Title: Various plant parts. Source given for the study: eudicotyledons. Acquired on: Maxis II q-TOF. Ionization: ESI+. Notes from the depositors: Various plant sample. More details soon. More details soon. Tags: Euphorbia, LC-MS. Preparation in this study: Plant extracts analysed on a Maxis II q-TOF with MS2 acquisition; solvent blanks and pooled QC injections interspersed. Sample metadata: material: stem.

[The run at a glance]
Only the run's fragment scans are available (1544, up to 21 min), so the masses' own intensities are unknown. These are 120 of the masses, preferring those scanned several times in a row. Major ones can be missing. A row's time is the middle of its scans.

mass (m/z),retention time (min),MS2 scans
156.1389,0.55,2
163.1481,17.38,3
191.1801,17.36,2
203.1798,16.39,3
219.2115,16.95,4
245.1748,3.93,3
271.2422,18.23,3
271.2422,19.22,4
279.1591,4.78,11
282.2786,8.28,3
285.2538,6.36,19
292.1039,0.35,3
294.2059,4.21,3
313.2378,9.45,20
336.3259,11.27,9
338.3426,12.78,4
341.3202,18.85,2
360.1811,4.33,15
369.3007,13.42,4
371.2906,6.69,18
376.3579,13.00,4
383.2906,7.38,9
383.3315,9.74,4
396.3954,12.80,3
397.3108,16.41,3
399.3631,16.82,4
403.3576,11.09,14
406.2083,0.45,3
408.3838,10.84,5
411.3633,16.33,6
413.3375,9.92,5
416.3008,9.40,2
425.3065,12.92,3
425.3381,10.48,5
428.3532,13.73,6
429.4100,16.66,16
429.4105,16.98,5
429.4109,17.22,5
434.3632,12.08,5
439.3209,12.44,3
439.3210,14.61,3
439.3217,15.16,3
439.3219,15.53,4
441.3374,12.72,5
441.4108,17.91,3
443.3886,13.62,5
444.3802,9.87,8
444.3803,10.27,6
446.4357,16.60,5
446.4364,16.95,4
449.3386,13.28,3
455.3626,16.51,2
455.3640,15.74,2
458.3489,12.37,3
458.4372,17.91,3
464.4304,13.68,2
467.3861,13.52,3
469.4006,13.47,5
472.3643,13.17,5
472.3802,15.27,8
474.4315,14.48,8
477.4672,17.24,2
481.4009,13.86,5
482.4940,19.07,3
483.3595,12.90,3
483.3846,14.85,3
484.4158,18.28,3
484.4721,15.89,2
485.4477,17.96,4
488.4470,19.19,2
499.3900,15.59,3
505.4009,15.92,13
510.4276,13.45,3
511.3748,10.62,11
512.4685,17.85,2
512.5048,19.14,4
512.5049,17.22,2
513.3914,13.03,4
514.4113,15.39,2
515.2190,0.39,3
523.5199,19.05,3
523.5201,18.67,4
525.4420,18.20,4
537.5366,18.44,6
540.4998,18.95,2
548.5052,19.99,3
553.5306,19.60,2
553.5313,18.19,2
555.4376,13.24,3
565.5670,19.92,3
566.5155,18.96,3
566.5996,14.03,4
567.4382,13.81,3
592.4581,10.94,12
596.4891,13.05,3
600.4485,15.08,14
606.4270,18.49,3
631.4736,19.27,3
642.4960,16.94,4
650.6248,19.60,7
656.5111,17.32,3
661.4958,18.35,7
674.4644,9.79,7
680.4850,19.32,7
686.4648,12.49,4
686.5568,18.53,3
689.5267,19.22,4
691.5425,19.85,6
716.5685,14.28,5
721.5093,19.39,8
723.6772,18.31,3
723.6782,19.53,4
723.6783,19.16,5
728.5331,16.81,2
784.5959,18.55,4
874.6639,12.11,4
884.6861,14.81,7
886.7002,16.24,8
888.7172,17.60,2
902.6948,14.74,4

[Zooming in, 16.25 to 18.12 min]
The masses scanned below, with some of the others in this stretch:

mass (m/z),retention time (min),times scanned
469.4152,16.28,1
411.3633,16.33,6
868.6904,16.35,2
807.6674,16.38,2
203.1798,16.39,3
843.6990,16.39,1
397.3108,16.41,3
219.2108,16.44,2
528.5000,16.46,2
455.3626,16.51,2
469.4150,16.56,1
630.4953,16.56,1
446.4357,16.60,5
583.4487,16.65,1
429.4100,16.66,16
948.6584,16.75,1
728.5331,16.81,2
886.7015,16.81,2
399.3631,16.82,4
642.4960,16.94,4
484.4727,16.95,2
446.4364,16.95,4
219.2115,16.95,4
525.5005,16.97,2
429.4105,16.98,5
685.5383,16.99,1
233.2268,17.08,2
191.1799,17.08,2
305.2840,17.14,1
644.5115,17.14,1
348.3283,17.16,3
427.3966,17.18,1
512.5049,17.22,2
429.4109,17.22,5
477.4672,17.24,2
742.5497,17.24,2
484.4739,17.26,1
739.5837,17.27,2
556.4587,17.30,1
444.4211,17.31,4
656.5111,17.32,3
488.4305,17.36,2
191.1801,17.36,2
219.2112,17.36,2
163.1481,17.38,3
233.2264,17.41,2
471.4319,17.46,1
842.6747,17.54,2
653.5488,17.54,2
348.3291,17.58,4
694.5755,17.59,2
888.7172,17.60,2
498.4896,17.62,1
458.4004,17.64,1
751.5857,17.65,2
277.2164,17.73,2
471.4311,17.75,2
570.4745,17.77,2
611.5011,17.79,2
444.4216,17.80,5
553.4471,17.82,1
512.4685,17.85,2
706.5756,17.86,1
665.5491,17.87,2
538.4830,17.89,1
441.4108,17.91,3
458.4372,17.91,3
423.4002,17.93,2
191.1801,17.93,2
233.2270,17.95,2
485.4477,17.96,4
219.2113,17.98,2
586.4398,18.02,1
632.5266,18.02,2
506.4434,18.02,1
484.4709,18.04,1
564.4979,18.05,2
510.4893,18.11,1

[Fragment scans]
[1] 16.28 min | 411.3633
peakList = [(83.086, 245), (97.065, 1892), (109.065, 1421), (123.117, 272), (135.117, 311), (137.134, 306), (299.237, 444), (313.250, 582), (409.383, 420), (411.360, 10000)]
Ion C29H47O+, likely [M+H]+ of C29H46O; structure open. Class: Steroids and steroid derivatives.
Assigned peaks: 83.086 C6H11+; 97.065 C6H9O+; 109.065 C7H9O+; 299.237 C21H31O+ (loss of C8H16); 411.360 C29H47O+ precursor

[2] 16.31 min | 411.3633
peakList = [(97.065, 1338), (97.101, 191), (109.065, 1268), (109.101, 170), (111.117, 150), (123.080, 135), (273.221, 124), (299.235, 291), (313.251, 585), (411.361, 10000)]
The ion is C29H47O+. Class: Steroids and steroid derivatives.
Assigned peaks: 97.065 C6H9O+; 97.101 C7H13+; 109.065 C7H9O+; 109.101 C8H13+; 111.117 C8H15+; 123.080 C8H11O+; 273.221 C19H29O+ (loss of C10H18); 299.235 C21H31O+ (loss of C8H16); 313.251 C22H33O+ (loss of C7H14); 411.361 C29H47O+ precursor

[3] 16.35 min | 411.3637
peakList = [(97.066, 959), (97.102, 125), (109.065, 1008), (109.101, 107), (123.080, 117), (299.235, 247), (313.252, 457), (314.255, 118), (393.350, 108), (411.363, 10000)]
The ion is C29H47O+. Class: Steroids and steroid derivatives.
Assigned peaks: 97.066 C6H9O+; 97.102 C7H13+; 109.065 C7H9O+; 109.101 C8H13+; 123.080 C8H11O+; 299.235 C21H31O+ (loss of C8H16); 313.252 C22H33O+ (loss of C7H14); 393.350 C29H45+ (loss of H2O); 411.363 C29H47O+ precursor

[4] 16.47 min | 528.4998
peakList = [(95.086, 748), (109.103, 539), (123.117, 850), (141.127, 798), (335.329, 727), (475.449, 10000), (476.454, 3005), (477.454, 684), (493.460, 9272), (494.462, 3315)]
Neutral losses: H2O + NH3 to 493.460. By mass alone: 95.086 C7H11+. No formula scored well. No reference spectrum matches.

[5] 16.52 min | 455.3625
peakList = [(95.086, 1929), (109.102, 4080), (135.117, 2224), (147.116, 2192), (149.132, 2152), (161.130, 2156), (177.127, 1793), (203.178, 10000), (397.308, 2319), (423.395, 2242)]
Ion formula probably C29H47N2O2+.
Assigned peaks: 95.086 C7H11+; 147.116 C11H15+; 177.127 C12H17O+; 203.178 C15H23+; 397.308 C27H41O2+ (loss of C2H6N2)

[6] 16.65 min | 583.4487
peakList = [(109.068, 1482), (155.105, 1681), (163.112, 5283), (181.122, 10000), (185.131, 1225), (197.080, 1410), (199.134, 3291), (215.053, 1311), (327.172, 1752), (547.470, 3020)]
Ion formula probably C36H59N2O4+. A better scan would help confirm this.
Assigned peaks: 163.112 C11H15O+; 181.122 C11H17O2+; 185.131 C14H17+; 197.080 C10H13O4+; 199.134 C11H19O3+; 327.172 C19H23N2O3+

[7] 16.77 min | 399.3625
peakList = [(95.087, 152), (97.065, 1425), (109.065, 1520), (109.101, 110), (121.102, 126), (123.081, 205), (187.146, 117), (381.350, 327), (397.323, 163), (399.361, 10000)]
Ion C28H47O+, likely [M+H]+ of C28H46O; structure open. Class: Steroids and steroid derivatives.
Assigned peaks: 97.065 C6H9O+; 109.065 C7H9O+; 109.101 C8H13+; 123.081 C8H11O+; 381.350 C28H45+ (loss of H2O); 399.361 C28H47O+ precursor

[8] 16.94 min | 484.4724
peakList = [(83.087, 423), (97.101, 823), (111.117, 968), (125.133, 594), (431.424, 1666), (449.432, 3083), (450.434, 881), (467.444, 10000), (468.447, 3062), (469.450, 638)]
Ion C30H62NO3+, likely [M+NH4]+ of C30H58O3; structure open.
Assigned peaks: 83.087 C6H11+; 97.101 C7H13+; 111.117 C8H15+; 125.133 C9H17+; 431.424 C30H55O+ (loss of 2 H2O + NH3); 449.432 C30H57O2+ (loss of H2O + NH3); 467.444 C30H59O3+ (loss of NH3)

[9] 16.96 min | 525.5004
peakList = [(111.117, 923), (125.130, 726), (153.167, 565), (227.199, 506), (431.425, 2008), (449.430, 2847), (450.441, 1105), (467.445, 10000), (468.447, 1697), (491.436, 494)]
The ion is C32H65N2O3+. This ion alone may not settle the call.
Assigned peaks: 111.117 C8H15+; 227.199 C14H27O2+; 431.425 C30H55O+; 467.445 C30H59O3+ (loss of C2H6N2)

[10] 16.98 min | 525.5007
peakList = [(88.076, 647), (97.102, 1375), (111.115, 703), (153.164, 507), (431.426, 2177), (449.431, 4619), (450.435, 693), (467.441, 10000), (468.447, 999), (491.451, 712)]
The ion is C32H65N2O3+. This ion alone may not settle the call. Some main peaks are unassigned, so the spectrum may be mixed.

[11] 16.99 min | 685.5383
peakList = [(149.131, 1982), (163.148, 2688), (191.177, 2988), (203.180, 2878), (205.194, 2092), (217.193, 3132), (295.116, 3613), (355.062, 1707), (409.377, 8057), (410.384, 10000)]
No formula scored well. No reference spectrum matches.

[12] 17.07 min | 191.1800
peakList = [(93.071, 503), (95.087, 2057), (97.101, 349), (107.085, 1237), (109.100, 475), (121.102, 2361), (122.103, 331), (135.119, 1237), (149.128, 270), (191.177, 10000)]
By mass alone: 107.085 C8H11+, 97.101 C7H13+, 93.071 C7H9+. No formula scored well. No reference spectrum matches.

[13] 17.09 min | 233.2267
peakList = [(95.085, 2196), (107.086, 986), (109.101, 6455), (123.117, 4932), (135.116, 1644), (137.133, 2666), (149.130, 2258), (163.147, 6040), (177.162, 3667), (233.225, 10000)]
The ion is C17H29+. A better scan would help confirm this.
Assigned peaks: 95.085 C7H11+ (loss of C10H18); 107.086 C8H11+ (loss of C9H18); 109.101 C8H13+ (loss of C9H16); 137.133 C10H17+ (loss of C7H12); 233.225 C17H29+ precursor

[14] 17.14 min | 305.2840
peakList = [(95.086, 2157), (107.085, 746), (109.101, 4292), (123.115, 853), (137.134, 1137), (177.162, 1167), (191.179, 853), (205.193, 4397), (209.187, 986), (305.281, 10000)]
By mass alone: 109.101 C8H13+, 107.085 C8H11+, 95.086 C7H11+. No formula scored well. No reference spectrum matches.

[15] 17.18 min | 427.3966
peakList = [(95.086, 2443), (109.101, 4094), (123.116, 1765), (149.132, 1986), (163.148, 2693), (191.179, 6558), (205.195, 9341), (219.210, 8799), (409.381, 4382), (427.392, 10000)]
Ion C30H51O+, likely [M+H]+ of C30H50O; structure open. Class: Prenol lipids.
Assigned peaks: 95.086 C7H11+; 109.101 C8H13+; 191.179 C14H23+; 205.195 C15H25+; 219.210 C16H27+; 409.381 C30H49+ (loss of H2O); 427.392 C30H51O+ precursor

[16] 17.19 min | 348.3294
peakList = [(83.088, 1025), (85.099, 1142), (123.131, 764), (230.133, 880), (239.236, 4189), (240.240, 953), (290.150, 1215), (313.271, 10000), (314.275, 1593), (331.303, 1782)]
Neutral losses: NH3 to 331.303. No formula scored well. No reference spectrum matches.

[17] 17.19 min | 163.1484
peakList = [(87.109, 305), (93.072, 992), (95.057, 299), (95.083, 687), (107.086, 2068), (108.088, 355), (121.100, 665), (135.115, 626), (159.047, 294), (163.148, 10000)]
The ion is C12H19+.

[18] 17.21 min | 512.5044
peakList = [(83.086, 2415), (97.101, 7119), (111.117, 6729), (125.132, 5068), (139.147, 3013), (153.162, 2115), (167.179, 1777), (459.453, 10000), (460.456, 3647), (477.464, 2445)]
Ion C32H66NO3+, likely [M+NH4]+ of C32H62O3; structure open.
Assigned peaks: 83.086 C6H11+; 97.101 C7H13+; 111.117 C8H15+; 125.132 C9H17+; 139.147 C10H19+; 167.179 C12H23+; 459.453 C32H59O+ (loss of 2 H2O + NH3); 477.464 C32H61O2+ (loss of H2O + NH3)

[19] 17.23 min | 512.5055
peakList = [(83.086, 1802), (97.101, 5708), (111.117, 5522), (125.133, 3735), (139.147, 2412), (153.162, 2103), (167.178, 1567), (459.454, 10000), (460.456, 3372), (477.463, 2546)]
Ion C32H66NO3+, likely [M+NH4]+ of C32H62O3; structure open.
Assigned peaks: 83.086 C6H11+; 97.101 C7H13+; 111.117 C8H15+; 125.133 C9H17+; 139.147 C10H19+; 167.178 C12H23+; 459.454 C32H59O+ (loss of 2 H2O + NH3); 477.463 C32H61O2+ (loss of H2O + NH3)

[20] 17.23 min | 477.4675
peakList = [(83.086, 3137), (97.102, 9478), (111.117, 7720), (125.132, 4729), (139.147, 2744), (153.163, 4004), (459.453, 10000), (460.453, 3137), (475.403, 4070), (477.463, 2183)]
Elutes with scan 18, and the two masses fit one molecule, C32H62O3, as [M+NH4]+ there and [M+H-H2O]+ here. Without that clue: Tentatively the lipid FA 32:2 (C32H60O2, [M+H]+).
Assigned peaks: 83.086 C6H11+; 97.102 C7H13+; 111.117 C8H15+; 125.132 C9H17+; 139.147 C10H19+; 153.163 C11H21+; 459.453 C32H59O+ (loss of H2O); 477.463 C32H61O2+ precursor

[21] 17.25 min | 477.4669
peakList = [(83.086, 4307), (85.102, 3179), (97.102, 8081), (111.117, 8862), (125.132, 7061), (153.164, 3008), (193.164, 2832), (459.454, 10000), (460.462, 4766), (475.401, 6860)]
Comes out with scan 18, and together they fit one molecule, C32H62O3, as [M+NH4]+ there and [M+H-H2O]+ here. That would make the ion C32H61O2+.
Assigned peaks: 83.086 C6H11+; 85.102 C6H13+; 97.102 C7H13+; 111.117 C8H15+; 125.132 C9H17+; 153.164 C11H21+; 459.454 C32H59O+ (loss of H2O)

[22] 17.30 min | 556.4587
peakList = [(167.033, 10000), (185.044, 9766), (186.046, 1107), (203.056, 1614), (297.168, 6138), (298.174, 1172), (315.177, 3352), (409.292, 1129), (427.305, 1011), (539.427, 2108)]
Ion C32H62NO6+, likely [M+NH4]+ of C32H58O6; structure open. Class: Fatty Acyls.
Assigned peaks: 167.033 C8H7O4+; 185.044 C8H9O5+; 203.056 C8H11O6+; 297.168 C16H25O5+; 427.305 C24H43O6+ (loss of C8H19N); 539.427 C32H59O6+ (loss of NH3)

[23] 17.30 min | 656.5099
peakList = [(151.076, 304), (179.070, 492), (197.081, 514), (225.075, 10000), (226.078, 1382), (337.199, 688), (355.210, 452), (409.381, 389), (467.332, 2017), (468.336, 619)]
Ion C37H70NO8+, likely [M+NH4]+ of C37H66O8; structure open. A better scan would help confirm this.
Assigned peaks: 179.070 C10H11O3+; 197.081 C10H13O4+; 225.075 C11H13O5+; 337.199 C19H29O5+; 355.210 C19H31O6+

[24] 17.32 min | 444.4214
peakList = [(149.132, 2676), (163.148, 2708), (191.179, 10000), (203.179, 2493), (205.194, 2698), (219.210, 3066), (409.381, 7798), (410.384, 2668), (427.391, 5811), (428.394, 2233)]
Ion C30H54NO+, likely [M+NH4]+ of C30H50O; structure open. A better scan would help confirm this.
Assigned peaks: 191.179 C14H23+; 203.179 C15H23+; 205.194 C15H25+; 219.210 C16H27+; 409.381 C30H49+ (loss of H2O + NH3); 427.391 C30H51O+ (loss of NH3)

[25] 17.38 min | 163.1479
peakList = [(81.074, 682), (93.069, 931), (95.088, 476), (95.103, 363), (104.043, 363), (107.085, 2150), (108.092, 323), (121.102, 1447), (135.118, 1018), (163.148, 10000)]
The ion is C12H19+. A better scan would help confirm this.
Assigned peaks: 93.069 C7H9+ (loss of C5H10); 107.085 C8H11+ (loss of C4H8)

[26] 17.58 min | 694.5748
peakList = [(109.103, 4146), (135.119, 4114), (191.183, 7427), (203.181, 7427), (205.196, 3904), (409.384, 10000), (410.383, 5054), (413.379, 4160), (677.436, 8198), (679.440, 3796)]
No formula scored well. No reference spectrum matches.

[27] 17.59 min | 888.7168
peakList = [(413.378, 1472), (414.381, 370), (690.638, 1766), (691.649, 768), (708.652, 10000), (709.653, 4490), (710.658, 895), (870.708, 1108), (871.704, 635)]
Probably HexCer 44:1;O5, C50H97NO11, as [M+H]+.
Assigned peaks: 413.378 C29H49O+; 690.638 C44H84NO4+ (loss of C6H14O7); 708.652 C44H86NO5+ (loss of C6H12O6); 870.708 C50H96NO10+ (loss of H2O)

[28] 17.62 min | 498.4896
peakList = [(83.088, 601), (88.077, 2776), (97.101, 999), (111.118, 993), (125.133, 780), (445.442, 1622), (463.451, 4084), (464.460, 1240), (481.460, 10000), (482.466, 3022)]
The ion is C31H64NO3+.
Assigned peaks: 97.101 C7H13+; 111.118 C8H15+; 125.133 C9H17+; 445.442 C31H57O+ (loss of 2 H2O + NH3); 463.451 C31H59O2+ (loss of H2O + NH3); 481.460 C31H61O3+ (loss of NH3)

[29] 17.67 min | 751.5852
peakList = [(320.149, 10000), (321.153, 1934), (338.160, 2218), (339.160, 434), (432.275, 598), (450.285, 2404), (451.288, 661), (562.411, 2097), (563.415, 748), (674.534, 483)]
Ion formula probably C48H79O6+. This ion alone may not settle the call. Some main peaks are unassigned, so the spectrum may be mixed.

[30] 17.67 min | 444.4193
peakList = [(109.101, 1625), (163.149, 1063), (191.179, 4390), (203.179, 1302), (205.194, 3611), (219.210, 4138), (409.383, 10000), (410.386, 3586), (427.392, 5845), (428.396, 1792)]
Ion C30H54NO+, likely [M+NH4]+ of C30H50O; structure open.
Assigned peaks: 109.101 C8H13+; 191.179 C14H23+; 203.179 C15H23+; 205.194 C15H25+; 219.210 C16H27+; 409.383 C30H49+ (loss of H2O + NH3); 427.392 C30H51O+ (loss of NH3)
Possible structures for C30H50O [M+NH4]+ (probability): beta-amyrin, CC1(C)CCC2(C)CCC3(C)C(=CCC4C5(C)CCC(O)C(C)(C)C5CCC43C)C2C1: 22%; CC(C)C1=C2CCC3(C)C(CCC4C5(C)CCC(O)C(C)(C)C5CCC43C)C2(C)CC1: 4%; something else: 74%

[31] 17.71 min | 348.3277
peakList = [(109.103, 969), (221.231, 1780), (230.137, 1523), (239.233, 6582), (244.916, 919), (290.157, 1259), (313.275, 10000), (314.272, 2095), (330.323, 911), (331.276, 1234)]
No formula scored well. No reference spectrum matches.

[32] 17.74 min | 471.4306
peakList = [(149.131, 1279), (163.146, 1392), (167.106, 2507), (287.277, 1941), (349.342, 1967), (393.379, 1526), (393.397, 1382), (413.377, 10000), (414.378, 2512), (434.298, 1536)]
Ion formula probably C31H55N2O+. This ion alone may not settle the call. Some main peaks are unassigned, so the spectrum may be mixed.

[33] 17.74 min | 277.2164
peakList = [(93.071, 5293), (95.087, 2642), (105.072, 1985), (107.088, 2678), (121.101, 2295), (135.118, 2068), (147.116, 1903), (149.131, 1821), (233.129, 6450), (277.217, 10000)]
The ion is C18H29O2+.

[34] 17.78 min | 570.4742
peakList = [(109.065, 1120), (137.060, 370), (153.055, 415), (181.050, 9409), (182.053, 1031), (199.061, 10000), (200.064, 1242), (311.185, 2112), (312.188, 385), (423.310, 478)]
Ion C33H64NO6+, likely [M+NH4]+ of C33H60O6; structure open.
Assigned peaks: 109.065 C7H9O+; 153.055 C8H9O3+; 181.050 C9H9O4+; 199.061 C9H11O5+; 311.185 C17H27O5+
Possible structures for C33H60O6 [M+NH4]+ (probability): tris(2-ethylhexyl) cyclohexane-1,2,4-tricarboxylate, CCCCC(CC)COC(=O)C1CCC(C(=O)OCC(CC)CCCC)C(C(=O)OCC(CC)CCCC)C1: 16%; tris(2-ethylhexyl) cyclohexane-1,2,3-tricarboxylate, CCCCC(CC)COC(=O)C1CCCC(C(=O)OCC(CC)CCCC)C1C(=O)OCC(CC)CCCC: 10%; tris(2-ethylhexyl) cyclohexane-1,3,5-tricarboxylate, CCCCC(CC)COC(=O)C1CC(C(=O)OCC(CC)CCCC)CC(C(=O)OCC(CC)CCCC)C1: 7%; trioctyl cyclohexane-1,3,5-tricarboxylate, CCCCCCCCOC(=O)C1CC(C(=O)OCCCCCCCC)CC(C(=O)OCCCCCCCC)C1: 5%; tris(6-methylheptyl) cyclohexane-1,3,5-tricarboxylate, CC(C)CCCCCOC(=O)C1CC(C(=O)OCCCCCC(C)C)CC(C(=O)OCCCCCC(C)C)C1: 4%; something else: 58%

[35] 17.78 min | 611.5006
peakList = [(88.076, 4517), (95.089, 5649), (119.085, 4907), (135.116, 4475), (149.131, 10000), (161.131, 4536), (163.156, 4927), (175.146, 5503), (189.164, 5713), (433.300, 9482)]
Ion formula probably C40H67O4+. A better scan would help confirm this. Some main peaks are unassigned, so the spectrum may be mixed.

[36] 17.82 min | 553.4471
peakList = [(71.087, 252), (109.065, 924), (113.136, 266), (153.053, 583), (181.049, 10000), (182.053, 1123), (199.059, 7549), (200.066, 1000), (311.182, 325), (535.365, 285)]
Appears at about the same time as scan 34, and together they fit one molecule, C33H60O6, as [M+NH4]+ there and [M+H]+ here. The ion is then C33H61O6+.
Assigned peaks: 109.065 C7H9O+; 181.049 C9H9O4+; 199.059 C9H11O5+

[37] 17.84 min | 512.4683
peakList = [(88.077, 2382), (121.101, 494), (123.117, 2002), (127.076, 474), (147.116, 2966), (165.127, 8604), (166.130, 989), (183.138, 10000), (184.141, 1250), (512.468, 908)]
Formula only (level 4): ion C31H62NO4+; adduct uncertain.
Assigned peaks: 127.076 C7H11O2+; 147.116 C11H15+; 165.127 C11H17O+; 183.138 C11H19O2+; 512.468 C31H62NO4+ precursor

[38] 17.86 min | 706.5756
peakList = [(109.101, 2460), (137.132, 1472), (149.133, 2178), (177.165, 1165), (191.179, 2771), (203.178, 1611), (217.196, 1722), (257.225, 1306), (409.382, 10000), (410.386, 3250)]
By mass alone: 137.132 C10H17+, 109.101 C8H13+. No formula scored well. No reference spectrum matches.

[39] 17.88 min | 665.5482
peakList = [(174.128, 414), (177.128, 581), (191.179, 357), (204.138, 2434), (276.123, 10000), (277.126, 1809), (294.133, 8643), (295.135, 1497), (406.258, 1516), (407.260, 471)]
Ion formula probably C39H73N2O6+.
Assigned peaks: 174.128 C12H16N+; 177.128 C12H17O+; 204.138 C13H18NO+; 276.123 C15H18NO4+; 294.133 C15H20NO5+

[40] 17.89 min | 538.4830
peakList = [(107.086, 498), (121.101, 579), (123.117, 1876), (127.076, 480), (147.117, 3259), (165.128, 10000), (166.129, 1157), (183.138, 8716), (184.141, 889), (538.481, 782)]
Ranked ion formulas (unconfirmed): C33H64NO4+, score 0.83. Under C33H64NO4+: fragments: 183.138 C11H19O2+, 165.128 C11H17O+, 147.117 C11H15+, 127.076 C7H11O2+, 107.086 C8H11+. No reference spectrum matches.

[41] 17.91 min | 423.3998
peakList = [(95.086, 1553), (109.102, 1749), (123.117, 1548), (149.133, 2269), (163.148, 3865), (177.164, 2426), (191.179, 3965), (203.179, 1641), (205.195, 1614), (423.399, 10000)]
Ion formula probably C31H51+.
Assigned peaks: 95.086 C7H11+; 109.102 C8H13+; 177.164 C13H21+; 191.179 C14H23+; 203.179 C15H23+; 205.195 C15H25+; 423.399 C31H51+ precursor

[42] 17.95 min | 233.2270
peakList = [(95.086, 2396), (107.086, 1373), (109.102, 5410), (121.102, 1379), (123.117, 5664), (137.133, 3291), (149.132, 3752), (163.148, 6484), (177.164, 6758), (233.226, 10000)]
The ion is C17H29+.
Assigned peaks: 95.086 C7H11+ (loss of C10H18); 107.086 C8H11+ (loss of C9H18); 109.102 C8H13+ (loss of C9H16); 137.133 C10H17+ (loss of C7H12); 177.164 C13H21+ (loss of C4H8); 233.226 C17H29+ precursor

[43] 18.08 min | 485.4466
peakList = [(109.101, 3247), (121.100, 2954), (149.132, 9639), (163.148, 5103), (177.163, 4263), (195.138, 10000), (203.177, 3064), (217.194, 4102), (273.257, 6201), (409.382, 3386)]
The ion is C32H57N2O+. This ion alone may not settle the call.
Assigned peaks: 109.101 C8H13+; 177.163 C13H21+; 217.194 C16H25+; 273.257 C20H33+; 409.382 C30H49+ (loss of C2H8N2O)

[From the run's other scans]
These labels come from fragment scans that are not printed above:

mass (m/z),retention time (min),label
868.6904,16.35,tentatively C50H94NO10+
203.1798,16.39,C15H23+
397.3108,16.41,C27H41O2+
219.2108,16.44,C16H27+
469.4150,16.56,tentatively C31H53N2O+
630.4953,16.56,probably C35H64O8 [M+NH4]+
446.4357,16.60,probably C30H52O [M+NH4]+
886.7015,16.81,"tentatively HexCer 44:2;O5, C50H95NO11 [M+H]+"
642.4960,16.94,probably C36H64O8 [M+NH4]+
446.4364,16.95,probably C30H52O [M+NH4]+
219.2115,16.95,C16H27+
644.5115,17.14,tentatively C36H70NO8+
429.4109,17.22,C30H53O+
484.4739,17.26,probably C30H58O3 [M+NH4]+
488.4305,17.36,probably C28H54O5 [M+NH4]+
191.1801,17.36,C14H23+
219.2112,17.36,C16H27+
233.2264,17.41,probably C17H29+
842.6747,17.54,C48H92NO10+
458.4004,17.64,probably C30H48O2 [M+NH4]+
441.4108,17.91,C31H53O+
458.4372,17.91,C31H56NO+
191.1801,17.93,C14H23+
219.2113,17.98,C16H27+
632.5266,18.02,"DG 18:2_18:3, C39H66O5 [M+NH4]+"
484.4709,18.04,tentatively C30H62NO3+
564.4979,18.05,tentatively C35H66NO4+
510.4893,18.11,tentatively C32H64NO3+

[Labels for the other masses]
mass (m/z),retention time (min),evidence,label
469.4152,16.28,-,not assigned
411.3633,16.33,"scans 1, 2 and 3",probably C29H46O [M+H]+
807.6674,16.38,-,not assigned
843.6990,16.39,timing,probably [2M+Na]+ of the molecule that gives 411.3633 (C29H46O)
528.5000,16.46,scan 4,not assigned
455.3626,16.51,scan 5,tentatively C29H47N2O2+
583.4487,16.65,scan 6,tentatively C36H59N2O4+
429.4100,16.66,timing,probably [M+H]+ of the molecule that gives 446.4357 (C30H52O)
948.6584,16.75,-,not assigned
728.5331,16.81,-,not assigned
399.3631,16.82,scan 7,probably C28H46O [M+H]+
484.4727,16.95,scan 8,probably C30H58O3 [M+NH4]+
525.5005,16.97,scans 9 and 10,probably C32H65N2O3+
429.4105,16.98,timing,probably [M+H]+ of the molecule that gives 446.4364 (C30H52O)
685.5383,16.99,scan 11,not assigned
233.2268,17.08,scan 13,probably C17H29+
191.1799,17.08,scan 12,not assigned
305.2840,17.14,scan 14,not assigned
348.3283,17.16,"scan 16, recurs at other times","not assigned (perhaps background, or a peak's tail)"
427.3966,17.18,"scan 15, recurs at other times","probably C30H50O [M+H]+ (perhaps background, or a peak's tail)"
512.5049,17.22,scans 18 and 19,probably C32H62O3 [M+NH4]+
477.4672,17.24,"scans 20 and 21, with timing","tentatively FA 32:2, C32H60O2 [M+H]+, though it may just be [M+H-H2O]+ of the molecule that gives 512.5049 (C32H62O3)"
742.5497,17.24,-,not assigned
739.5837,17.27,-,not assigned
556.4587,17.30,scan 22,probably C32H58O6 [M+NH4]+
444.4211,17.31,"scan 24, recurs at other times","probably C30H50O [M+NH4]+ (perhaps background, or a peak's tail)"
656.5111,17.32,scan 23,probably C37H66O8 [M+NH4]+
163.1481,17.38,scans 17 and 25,probably C12H19+
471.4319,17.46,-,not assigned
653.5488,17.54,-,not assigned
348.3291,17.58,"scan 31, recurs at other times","not assigned (perhaps background, or a peak's tail)"
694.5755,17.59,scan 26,not assigned
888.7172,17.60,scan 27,"likely HexCer 44:1;O5, C50H97NO11 [M+H]+"
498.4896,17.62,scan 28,C31H64NO3+
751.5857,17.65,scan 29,tentatively C48H79O6+ (the spectrum may be mixed)
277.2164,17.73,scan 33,probably C18H29O2+
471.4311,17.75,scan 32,tentatively C31H55N2O+ (the spectrum may be mixed)
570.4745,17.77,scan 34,probably C33H60O6 [M+NH4]+
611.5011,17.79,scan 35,tentatively C40H67O4+ (the spectrum may be mixed)
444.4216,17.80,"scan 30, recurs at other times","probably C30H50O [M+NH4]+ (perhaps background, or a peak's tail)"
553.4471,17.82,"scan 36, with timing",probably [M+H]+ of the molecule that gives 570.4745 (C33H60O6)
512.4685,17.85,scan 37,C31H62NO4+
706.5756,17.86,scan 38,not assigned
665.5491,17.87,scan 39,tentatively C39H73N2O6+
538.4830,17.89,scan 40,not assigned
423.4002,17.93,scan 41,tentatively C31H51+
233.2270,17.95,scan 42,C17H29+
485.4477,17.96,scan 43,probably C32H57N2O+
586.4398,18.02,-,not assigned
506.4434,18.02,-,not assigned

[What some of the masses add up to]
- At 16.33 min, 2 masses probably come from one molecule, C29H46O: 411.3633 [M+H]+ and 843.6990 [2M+Na]+.
- At 16.60 min, 2 masses probably come from one molecule, C30H52O: 446.4357 [M+NH4]+ and 429.4100 [M+H]+.
- At 16.95 min, 2 masses probably come from one molecule, C30H52O: 446.4364 [M+NH4]+ and 429.4105 [M+H]+.
- At 17.77 min, 2 masses probably come from one molecule, C33H60O6: 570.4745 [M+NH4]+ and 553.4471 [M+H]+.